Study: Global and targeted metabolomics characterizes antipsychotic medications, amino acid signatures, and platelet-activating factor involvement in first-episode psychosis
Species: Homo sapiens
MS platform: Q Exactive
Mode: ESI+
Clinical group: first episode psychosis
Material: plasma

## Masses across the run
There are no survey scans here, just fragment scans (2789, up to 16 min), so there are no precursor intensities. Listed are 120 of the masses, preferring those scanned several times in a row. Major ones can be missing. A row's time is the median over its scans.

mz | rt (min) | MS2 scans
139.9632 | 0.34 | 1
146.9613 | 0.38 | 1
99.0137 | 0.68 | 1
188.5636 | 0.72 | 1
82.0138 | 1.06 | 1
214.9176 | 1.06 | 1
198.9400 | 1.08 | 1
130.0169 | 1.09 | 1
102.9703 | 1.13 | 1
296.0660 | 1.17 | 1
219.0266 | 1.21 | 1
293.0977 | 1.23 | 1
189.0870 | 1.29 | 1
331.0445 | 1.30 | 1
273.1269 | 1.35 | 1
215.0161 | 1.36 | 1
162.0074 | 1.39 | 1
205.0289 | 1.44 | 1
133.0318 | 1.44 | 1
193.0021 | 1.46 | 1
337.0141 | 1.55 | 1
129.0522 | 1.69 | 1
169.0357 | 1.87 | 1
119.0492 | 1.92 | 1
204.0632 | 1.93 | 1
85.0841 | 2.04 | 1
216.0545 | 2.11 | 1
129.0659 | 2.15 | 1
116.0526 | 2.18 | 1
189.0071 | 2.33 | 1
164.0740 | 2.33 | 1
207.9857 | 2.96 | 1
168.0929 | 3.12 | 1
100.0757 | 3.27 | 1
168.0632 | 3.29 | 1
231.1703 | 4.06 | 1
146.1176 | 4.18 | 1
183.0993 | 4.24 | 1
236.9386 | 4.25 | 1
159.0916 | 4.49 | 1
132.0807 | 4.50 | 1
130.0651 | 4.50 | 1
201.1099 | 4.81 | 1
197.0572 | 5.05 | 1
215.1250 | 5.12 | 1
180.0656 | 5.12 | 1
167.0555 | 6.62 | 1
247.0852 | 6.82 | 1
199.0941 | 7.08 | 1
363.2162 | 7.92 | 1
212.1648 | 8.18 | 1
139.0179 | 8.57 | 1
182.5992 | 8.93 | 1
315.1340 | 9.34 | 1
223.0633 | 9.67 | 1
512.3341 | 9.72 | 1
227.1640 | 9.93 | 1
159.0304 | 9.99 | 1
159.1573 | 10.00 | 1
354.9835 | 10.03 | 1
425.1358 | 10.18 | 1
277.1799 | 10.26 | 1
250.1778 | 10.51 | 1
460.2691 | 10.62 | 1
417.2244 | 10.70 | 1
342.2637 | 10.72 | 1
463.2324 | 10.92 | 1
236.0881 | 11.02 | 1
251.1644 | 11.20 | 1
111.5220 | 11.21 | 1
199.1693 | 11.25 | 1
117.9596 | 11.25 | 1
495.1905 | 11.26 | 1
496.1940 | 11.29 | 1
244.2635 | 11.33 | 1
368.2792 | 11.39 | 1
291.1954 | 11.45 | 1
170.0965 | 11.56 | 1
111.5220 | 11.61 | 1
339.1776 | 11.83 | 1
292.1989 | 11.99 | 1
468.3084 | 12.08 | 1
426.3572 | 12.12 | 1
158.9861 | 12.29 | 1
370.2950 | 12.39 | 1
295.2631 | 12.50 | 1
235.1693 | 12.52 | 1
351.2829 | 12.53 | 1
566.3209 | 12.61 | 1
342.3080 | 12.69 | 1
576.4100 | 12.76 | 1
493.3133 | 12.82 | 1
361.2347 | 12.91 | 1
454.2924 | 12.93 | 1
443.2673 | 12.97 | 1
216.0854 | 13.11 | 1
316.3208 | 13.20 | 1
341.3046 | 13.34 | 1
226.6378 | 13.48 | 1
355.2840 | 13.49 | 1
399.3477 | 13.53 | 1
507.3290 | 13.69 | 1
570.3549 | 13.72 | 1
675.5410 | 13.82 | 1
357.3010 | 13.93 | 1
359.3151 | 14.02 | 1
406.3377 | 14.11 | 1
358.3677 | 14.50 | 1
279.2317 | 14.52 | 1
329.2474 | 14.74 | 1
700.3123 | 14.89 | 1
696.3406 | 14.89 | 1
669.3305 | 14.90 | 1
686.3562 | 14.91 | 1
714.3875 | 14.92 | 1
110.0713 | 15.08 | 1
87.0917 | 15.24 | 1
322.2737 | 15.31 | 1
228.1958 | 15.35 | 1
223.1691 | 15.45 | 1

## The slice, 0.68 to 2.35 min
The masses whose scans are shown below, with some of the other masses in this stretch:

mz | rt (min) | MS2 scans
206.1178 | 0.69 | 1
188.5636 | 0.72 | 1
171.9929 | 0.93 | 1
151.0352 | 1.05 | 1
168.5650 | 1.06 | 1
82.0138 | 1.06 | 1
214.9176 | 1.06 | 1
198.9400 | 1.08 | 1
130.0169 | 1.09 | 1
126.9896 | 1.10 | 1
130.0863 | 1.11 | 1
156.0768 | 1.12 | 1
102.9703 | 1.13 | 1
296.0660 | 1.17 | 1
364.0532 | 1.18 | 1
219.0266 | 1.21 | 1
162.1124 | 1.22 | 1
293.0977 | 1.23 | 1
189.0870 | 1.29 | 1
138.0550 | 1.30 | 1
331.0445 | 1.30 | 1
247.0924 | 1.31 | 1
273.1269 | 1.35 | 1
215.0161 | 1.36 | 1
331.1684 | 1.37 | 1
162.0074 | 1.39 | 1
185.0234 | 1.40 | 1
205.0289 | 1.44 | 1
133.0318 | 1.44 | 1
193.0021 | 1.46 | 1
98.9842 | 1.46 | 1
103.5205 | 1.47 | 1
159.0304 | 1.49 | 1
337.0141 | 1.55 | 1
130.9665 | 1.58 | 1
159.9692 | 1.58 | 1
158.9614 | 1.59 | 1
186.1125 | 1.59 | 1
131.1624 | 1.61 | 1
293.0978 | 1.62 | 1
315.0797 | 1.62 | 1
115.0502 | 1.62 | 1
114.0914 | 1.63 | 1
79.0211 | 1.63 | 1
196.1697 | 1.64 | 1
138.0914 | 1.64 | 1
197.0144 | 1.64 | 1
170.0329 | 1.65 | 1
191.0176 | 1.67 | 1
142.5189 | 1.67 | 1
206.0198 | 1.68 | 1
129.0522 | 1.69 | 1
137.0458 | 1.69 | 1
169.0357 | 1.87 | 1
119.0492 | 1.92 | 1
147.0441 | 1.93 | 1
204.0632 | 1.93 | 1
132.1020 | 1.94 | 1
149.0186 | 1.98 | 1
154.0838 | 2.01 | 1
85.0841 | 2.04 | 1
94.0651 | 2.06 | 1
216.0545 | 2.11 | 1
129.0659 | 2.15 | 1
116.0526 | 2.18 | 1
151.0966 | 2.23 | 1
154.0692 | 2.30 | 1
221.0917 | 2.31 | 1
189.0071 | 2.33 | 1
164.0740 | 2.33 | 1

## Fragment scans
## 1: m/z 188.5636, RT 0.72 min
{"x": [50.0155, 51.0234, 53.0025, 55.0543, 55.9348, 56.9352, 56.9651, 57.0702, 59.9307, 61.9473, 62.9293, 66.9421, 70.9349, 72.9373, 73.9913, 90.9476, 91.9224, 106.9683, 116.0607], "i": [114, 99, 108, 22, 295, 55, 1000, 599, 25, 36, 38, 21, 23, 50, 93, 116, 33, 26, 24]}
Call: Unknown.

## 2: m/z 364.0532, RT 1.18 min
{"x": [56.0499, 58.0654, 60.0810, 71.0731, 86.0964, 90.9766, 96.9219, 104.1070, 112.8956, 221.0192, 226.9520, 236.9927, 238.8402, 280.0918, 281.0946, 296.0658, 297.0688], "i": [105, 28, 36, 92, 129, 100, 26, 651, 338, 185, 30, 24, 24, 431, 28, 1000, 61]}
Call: The ion is C9H21KNNaO8P+. Another ion of the same compound would help confirm this. Confidence 0.91.
Peak assignments: 56.0499 = C3H6N+ | 86.0964 = C5H12N+ | 104.1070 = C5H14NO+ | 280.0918 = C8H20NNaO6P+ loss of CHKO2 | 296.0658 = C8H20KNO6P+ loss of CHNaO2

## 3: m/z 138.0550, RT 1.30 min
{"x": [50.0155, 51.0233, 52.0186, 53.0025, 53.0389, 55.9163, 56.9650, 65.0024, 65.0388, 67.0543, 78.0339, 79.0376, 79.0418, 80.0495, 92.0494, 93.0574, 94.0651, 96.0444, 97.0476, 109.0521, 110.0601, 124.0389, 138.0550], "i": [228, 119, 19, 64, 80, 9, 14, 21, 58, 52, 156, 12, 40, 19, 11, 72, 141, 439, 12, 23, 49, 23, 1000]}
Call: The ion is C7H8NO2+. Confidence 1.00. Class: Pyridines and derivatives.
Peak assignments: 50.0155 = C4H2+• | 51.0233 = C4H3+ loss of C3H5NO2 | 53.0025 = C3HO+ loss of C4H7NO | 53.0389 = C4H5+ loss of C3H3NO2 | 65.0024 = C4HO+ loss of C3H7NO | 65.0388 = C5H5+ loss of C2H3NO2 | 67.0543 = C5H7+ loss of C2HNO2 | 78.0339 = C5H4N+ loss of C2H4O2 | 80.0495 = C5H6N+ loss of C2H2O2 | 93.0574 = C6H7N+• | 94.0651 = C6H8N+ loss of CO2 | 96.0444 = C5H6NO+ loss of C2H2O | 110.0601 = C6H8NO+ loss of CO | 124.0389 = C6H6NO2+ loss of CH2 | 138.0550 = precursor

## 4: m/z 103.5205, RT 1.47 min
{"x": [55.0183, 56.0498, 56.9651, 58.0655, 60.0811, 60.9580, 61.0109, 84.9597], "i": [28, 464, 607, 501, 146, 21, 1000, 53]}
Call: No confident match or formula.

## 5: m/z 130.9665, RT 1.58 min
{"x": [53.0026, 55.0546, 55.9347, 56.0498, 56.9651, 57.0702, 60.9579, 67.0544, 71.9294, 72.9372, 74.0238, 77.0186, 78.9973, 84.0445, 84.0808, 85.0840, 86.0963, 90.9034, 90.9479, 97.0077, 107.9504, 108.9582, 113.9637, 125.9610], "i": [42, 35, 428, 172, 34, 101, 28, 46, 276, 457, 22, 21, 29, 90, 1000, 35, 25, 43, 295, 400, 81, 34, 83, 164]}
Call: Reads as iron adduct ion (FeC2H5NO2+). This scan alone may not settle the call. Confidence 0.94.

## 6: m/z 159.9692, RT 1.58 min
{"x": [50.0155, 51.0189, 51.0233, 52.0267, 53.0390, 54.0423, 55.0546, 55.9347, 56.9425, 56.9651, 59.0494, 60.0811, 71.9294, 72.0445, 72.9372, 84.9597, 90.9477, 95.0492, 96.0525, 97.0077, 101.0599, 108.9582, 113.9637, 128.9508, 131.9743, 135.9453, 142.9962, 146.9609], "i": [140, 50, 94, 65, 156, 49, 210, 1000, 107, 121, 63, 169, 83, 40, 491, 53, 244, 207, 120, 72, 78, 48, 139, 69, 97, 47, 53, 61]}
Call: Reads as iron adduct ion (FeC3H6NO3+). Confidence 0.97.

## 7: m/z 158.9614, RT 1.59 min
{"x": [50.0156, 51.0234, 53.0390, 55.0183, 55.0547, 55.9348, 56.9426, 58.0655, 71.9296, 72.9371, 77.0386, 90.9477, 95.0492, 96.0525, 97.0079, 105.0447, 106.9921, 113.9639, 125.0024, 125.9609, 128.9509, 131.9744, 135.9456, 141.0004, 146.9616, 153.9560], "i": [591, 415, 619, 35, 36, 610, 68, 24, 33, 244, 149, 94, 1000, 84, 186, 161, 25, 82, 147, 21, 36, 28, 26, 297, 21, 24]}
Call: Likely salt cluster ion. Confidence 0.97.

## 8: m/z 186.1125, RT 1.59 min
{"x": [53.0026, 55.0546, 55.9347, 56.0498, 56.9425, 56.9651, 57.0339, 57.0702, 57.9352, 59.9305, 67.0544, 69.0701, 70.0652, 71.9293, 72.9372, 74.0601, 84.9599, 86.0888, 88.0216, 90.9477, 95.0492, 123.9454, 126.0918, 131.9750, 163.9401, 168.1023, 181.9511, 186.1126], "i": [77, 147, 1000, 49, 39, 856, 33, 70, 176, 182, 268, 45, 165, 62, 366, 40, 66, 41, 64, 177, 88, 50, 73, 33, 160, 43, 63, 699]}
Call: Tentative composition C9H16NO3+. This scan alone may not settle the call. Much of the strong signal is not assigned to this ion.

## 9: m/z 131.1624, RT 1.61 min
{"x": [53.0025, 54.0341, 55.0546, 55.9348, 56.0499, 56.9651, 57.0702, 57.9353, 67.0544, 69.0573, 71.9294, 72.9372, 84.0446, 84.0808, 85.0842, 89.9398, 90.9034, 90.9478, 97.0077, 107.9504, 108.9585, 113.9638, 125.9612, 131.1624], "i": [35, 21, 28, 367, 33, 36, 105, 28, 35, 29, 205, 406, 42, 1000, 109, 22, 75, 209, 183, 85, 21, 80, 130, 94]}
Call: Tentative composition C8H20N+. What was isolated is the M+1 isotope of that ion.

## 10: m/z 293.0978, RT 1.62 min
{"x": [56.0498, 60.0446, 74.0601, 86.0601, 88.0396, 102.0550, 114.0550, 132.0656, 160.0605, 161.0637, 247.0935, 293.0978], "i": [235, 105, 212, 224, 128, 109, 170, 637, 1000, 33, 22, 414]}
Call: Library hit: EDTA; C10H16N2O8; [M+H]+; O=C(O)CN(CCN(CC(=O)O)CC(=O)O)CC(=O)O. Belongs to Organic acids and derivatives > Carboxylic acids and derivatives.
Peak assignments: 56.0498 = C3H6N+ | 60.0446 = C2H6NO+ | 74.0601 = C3H8NO+ | 86.0601 = C4H8NO+ | 88.0396 = C3H6NO2+ | 102.0550 = C4H8NO2+ | 114.0550 = C5H8NO2+ | 132.0656 = C5H10NO3+ | 160.0605 = C6H10NO4+ (piece *CCN(CC(=O)O)CC(=O)O) | 247.0935 = C9H15N2O6+ loss of CH2O2 | 293.0978 = precursor

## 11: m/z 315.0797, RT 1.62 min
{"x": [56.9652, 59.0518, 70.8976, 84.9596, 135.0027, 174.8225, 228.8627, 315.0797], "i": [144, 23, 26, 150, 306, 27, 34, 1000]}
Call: Comes out with scan 10, and together they fit one molecule, C10H16N2O8, as [M+H]+ there and [M+Na]+ here. That would make the ion C10H16N2NaO8+.

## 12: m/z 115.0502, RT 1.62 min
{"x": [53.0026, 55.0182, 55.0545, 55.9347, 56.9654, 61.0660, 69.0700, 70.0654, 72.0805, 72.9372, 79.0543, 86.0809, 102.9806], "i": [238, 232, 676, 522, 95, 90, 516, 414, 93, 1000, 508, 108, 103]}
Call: Fragments with one fitting formula: 79.0543 C6H7+, 55.0182 C3H3O+.

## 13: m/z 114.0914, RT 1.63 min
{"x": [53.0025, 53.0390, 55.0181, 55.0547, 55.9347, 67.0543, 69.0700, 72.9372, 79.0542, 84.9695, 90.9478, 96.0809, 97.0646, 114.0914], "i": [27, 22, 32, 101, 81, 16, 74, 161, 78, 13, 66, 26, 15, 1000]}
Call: The ion is C6H12NO+. Confidence 1.00.
Peak assignments: 53.0025 = C3HO+ | 53.0390 = C4H5+ loss of C2H7NO | 55.0181 = C3H3O+ loss of C3H9N | 55.0547 = C4H7+ loss of C2H5NO | 67.0543 = C5H7+ loss of CH5NO | 69.0700 = C5H9+ loss of CH3NO | 79.0542 = C6H7+ loss of H2O + NH3 | 96.0809 = C6H10N+ loss of H2O | 97.0646 = C6H9O+ loss of NH3 | 114.0914 = precursor

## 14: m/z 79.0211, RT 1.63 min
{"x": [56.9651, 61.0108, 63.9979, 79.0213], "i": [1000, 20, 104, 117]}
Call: The ion is C2H7OS+. Much of the strong signal is not assigned to this ion.

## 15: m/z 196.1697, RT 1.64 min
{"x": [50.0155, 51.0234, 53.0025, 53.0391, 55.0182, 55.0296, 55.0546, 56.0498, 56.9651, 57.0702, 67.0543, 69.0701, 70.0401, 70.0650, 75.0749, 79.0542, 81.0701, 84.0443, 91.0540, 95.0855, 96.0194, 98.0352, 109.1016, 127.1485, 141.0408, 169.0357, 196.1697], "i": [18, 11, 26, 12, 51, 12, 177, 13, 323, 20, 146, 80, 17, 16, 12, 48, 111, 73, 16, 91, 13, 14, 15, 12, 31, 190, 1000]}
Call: Ion C12H22NO+, likely [M+H]+ of C12H21NO; structure open. Confidence 0.82.
Peak assignments: 53.0025 = C3HO+ | 55.0182 = C3H3O+ | 55.0546 = C4H7+ | 57.0702 = C4H9+ | 67.0543 = C5H7+ | 69.0701 = C5H9+ | 70.0650 = C4H8N+ | 79.0542 = C6H7+ | 81.0701 = C6H9+ | 84.0443 = C4H6NO+ | 91.0540 = C7H7+ | 95.0855 = C7H11+ | 109.1016 = C8H13+ loss of C4H9NO | 196.1697 = precursor

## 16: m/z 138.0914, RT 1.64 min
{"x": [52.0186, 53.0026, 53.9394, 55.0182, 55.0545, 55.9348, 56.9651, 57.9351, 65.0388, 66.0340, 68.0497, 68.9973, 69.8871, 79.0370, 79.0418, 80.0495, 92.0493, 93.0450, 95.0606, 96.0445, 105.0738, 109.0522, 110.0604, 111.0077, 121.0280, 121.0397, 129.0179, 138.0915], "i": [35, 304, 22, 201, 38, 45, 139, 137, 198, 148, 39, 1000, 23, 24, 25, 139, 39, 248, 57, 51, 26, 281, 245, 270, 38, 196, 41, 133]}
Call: Ion C8H12NO+, likely [M+H]+ of C8H11NO; structure open. Much of the strong signal is not assigned to this ion.

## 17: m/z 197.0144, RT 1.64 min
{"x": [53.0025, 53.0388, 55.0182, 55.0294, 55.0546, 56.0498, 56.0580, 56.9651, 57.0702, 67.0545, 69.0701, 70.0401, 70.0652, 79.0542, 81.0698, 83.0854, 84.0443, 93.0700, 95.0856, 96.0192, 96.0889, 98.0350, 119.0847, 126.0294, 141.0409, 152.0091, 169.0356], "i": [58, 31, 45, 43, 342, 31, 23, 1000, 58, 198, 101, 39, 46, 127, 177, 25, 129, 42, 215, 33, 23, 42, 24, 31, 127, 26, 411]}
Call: No confident match or formula.

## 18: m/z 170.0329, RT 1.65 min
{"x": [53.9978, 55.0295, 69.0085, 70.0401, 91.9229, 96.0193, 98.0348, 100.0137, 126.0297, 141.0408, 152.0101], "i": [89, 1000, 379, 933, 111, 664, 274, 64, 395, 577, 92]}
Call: Fragments with one fitting formula: 96.0193 C3H2N3O+, 70.0401 C2H4N3+, 69.0085 C2HN2O+, 55.0295 C2H3N2+.

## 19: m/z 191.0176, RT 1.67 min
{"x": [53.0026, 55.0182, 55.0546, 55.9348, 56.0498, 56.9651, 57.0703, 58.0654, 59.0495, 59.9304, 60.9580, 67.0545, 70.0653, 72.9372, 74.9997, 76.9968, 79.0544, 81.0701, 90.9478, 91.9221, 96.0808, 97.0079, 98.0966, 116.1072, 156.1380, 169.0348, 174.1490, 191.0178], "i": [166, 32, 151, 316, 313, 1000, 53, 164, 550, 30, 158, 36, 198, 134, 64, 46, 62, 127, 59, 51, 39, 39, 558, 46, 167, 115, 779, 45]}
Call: The ion is C5H4N4NaO3+. Another ion of the same compound would help confirm this. Much of the strong signal is not assigned to this ion.

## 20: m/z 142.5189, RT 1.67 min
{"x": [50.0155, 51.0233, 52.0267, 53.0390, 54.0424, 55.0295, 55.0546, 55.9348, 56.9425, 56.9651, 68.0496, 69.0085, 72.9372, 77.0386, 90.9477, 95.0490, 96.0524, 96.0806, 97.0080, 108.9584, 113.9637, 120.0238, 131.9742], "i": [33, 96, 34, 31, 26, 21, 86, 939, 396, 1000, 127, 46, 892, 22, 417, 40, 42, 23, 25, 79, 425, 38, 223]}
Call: No annotation.

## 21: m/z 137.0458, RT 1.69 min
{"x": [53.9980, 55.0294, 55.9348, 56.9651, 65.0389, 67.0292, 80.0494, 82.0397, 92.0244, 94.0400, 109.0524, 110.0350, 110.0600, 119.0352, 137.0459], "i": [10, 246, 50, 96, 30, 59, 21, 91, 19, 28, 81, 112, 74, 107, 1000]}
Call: Ion C5H5N4O+, likely [M+H]+ of C5H4N4O; structure open. Confidence 1.00. Class: Imidazopyrimidines.
Peak assignments: 53.9980 = C2NO+ loss of C3H5N3 | 55.0294 = C2H3N2+ loss of C3H2N2O | 67.0292 = C3H3N2+ loss of C2H2N2O | 82.0397 = C3H4N3+ loss of C2HNO | 92.0244 = C4H2N3+ loss of CH3NO | 94.0400 = C4H4N3+ loss of HNCO | 110.0350 = C4H4N3O+ loss of HCN | 119.0352 = C5H3N4+ loss of H2O | 137.0459 = precursor
Chance of each structure for C5H4N4O [M+H]+: Hypoxanthine, Oc1ncnc2nc[nH]c12 (0.28) | Allopurinol, Oc1ncnc2n[nH]cc12 (0.18) | 8H-purin-2-ol, Oc1ncc2c(n1)=NCN=2 (0.14) | 3,4-dihydroimidazo[4,5-b]pyrazin-5-one, O=c1cnc2nc[nH]c2[nH]1 (0.06) | 1H-imidazo[4,5-d][1,2,6]oxadiazepine, C1=NOC=Nc2nc[nH]c21 (0.04) | something else (0.30)

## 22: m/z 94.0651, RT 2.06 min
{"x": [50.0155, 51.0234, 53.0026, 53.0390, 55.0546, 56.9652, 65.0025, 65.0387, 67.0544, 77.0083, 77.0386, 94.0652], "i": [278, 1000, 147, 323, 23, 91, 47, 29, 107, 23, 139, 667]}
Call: The ion is C6H8N+. Confidence 1.00.
Peak assignments: 50.0155 = C4H2+• | 51.0234 = C4H3+ loss of C2H5N | 53.0390 = C4H5+ loss of C2H3N | 67.0544 = C5H7+ loss of HCN | 77.0386 = C6H5+ loss of NH3 | 94.0652 = precursor

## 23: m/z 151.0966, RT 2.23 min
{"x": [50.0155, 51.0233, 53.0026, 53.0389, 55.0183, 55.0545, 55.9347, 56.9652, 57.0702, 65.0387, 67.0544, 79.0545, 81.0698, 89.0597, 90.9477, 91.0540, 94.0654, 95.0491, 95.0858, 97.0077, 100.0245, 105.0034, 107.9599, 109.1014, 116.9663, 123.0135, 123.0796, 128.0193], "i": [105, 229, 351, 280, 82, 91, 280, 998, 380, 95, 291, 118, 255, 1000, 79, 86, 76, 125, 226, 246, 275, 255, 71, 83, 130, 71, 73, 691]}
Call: Ion C6H15O4+, likely [M+H]+ of C6H14O4; structure open.

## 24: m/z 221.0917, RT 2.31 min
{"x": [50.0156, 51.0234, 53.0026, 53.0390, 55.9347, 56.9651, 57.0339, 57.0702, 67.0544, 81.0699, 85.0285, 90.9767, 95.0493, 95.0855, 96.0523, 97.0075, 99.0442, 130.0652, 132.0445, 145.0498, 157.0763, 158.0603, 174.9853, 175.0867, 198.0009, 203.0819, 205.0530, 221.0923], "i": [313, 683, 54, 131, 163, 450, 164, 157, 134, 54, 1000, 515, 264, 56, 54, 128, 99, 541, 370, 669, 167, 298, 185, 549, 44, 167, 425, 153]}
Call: The ion is C11H13N2O3+. Confidence 0.98.
Peak assignments: 50.0156 = C4H2+• | 51.0234 = C4H3+ | 53.0026 = C3HO+ | 53.0390 = C4H5+ | 57.0339 = C3H5O+ | 57.0702 = C4H9+ | 67.0544 = C5H7+ | 81.0699 = C6H9+ | 85.0285 = C4H5O2+ | 95.0493 = C6H7O+ | 95.0855 = C7H11+ | 99.0442 = C5H7O2+ | 130.0652 = C9H8N+ loss of C2H5NO3 | 132.0445 = C8H6NO+ loss of C3H7NO2 | 157.0763 = C10H9N2+ loss of CH2O2 + H2O | 158.0603 = C10H8NO+ loss of CH5NO2 | 175.0867 = C10H11N2O+ loss of CH2O2 | 203.0819 = C11H11N2O2+ loss of H2O | 221.0923 = precursor

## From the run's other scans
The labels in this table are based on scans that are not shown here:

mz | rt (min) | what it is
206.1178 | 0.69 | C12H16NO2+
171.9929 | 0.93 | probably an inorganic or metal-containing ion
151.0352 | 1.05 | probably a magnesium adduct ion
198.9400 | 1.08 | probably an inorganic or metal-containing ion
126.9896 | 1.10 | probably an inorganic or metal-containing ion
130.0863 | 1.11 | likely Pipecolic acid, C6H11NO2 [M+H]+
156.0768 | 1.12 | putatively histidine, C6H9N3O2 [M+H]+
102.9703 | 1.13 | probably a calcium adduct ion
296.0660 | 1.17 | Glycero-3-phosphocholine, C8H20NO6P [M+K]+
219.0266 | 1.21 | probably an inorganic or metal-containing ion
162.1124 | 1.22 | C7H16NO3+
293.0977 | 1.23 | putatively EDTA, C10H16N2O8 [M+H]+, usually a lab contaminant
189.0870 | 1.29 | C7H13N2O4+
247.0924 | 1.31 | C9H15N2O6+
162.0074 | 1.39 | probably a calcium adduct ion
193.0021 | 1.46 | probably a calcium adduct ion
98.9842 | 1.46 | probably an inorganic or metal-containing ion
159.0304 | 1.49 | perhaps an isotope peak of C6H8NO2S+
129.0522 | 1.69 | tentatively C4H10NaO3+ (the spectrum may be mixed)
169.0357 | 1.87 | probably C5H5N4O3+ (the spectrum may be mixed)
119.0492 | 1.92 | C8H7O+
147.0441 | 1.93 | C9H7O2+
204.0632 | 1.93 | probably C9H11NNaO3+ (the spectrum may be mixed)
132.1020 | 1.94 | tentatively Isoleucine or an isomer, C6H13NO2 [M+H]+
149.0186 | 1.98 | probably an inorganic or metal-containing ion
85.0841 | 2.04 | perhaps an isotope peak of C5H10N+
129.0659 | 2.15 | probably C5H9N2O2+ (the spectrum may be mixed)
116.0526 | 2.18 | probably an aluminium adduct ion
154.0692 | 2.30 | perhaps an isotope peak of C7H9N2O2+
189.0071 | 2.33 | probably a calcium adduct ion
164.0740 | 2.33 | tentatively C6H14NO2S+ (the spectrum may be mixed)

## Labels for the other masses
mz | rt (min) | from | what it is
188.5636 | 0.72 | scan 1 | unknown
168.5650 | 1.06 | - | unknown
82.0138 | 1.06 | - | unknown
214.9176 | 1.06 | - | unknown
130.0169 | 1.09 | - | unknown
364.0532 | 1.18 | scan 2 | probably C9H21KNNaO8P+
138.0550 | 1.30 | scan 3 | C7H8NO2+
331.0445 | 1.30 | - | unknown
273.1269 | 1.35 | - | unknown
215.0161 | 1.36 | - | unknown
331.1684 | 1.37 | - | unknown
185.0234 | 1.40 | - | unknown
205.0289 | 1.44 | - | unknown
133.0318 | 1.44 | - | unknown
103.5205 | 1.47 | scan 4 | unknown
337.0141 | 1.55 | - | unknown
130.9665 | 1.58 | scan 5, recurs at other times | probably an iron adduct ion (perhaps background, or a peak's tail)
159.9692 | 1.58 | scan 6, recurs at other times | probably an iron adduct ion (perhaps background, or a peak's tail)
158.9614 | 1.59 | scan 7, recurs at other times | probably a salt cluster ion (perhaps background, or a peak's tail)
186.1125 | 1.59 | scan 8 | tentatively C9H16NO3+ (the spectrum may be mixed)
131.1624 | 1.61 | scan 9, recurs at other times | perhaps an isotope peak of C8H20N+ (perhaps background, or a peak's tail)
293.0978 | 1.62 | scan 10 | putatively EDTA, C10H16N2O8 [M+H]+, usually a lab contaminant
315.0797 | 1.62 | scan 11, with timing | probably [M+Na]+ of the molecule that gives 293.0978 (putatively EDTA), usually a lab contaminant
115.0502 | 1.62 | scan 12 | unknown
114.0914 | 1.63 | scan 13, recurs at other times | C6H12NO+ (perhaps background, or a peak's tail)
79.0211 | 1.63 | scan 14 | probably C2H7OS+ (the spectrum may be mixed)
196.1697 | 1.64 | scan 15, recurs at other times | probably C12H21NO [M+H]+ (perhaps background, or a peak's tail)
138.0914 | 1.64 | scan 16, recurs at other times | probably C8H11NO [M+H]+ (the spectrum may be mixed) (perhaps background, or a peak's tail)
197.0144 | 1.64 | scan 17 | unknown
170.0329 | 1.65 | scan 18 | unknown
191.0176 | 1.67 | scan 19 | probably C5H4N4NaO3+ (the spectrum may be mixed)
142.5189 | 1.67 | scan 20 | unknown
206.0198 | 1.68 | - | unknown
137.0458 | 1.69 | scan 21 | probably C5H4N4O [M+H]+
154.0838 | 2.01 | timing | probably [M+Na]+ of the molecule that gives 132.1020 (tentatively Isoleucine or an isomer)
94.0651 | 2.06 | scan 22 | C6H8N+
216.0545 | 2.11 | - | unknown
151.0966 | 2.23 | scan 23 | probably C6H14O4 [M+H]+
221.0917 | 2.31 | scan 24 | C11H13N2O3+

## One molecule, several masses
- At 1.62 min, 2 masses probably come from one molecule, putatively EDTA (C10H16N2O8), usually a lab contaminant: 293.0978 [M+H]+ and 315.0797 [M+Na]+.
- At 1.94 min, 2 masses probably come from one molecule, tentatively Isoleucine or an isomer (C6H13NO2): 132.1020 [M+H]+ and 154.0838 [M+Na]+.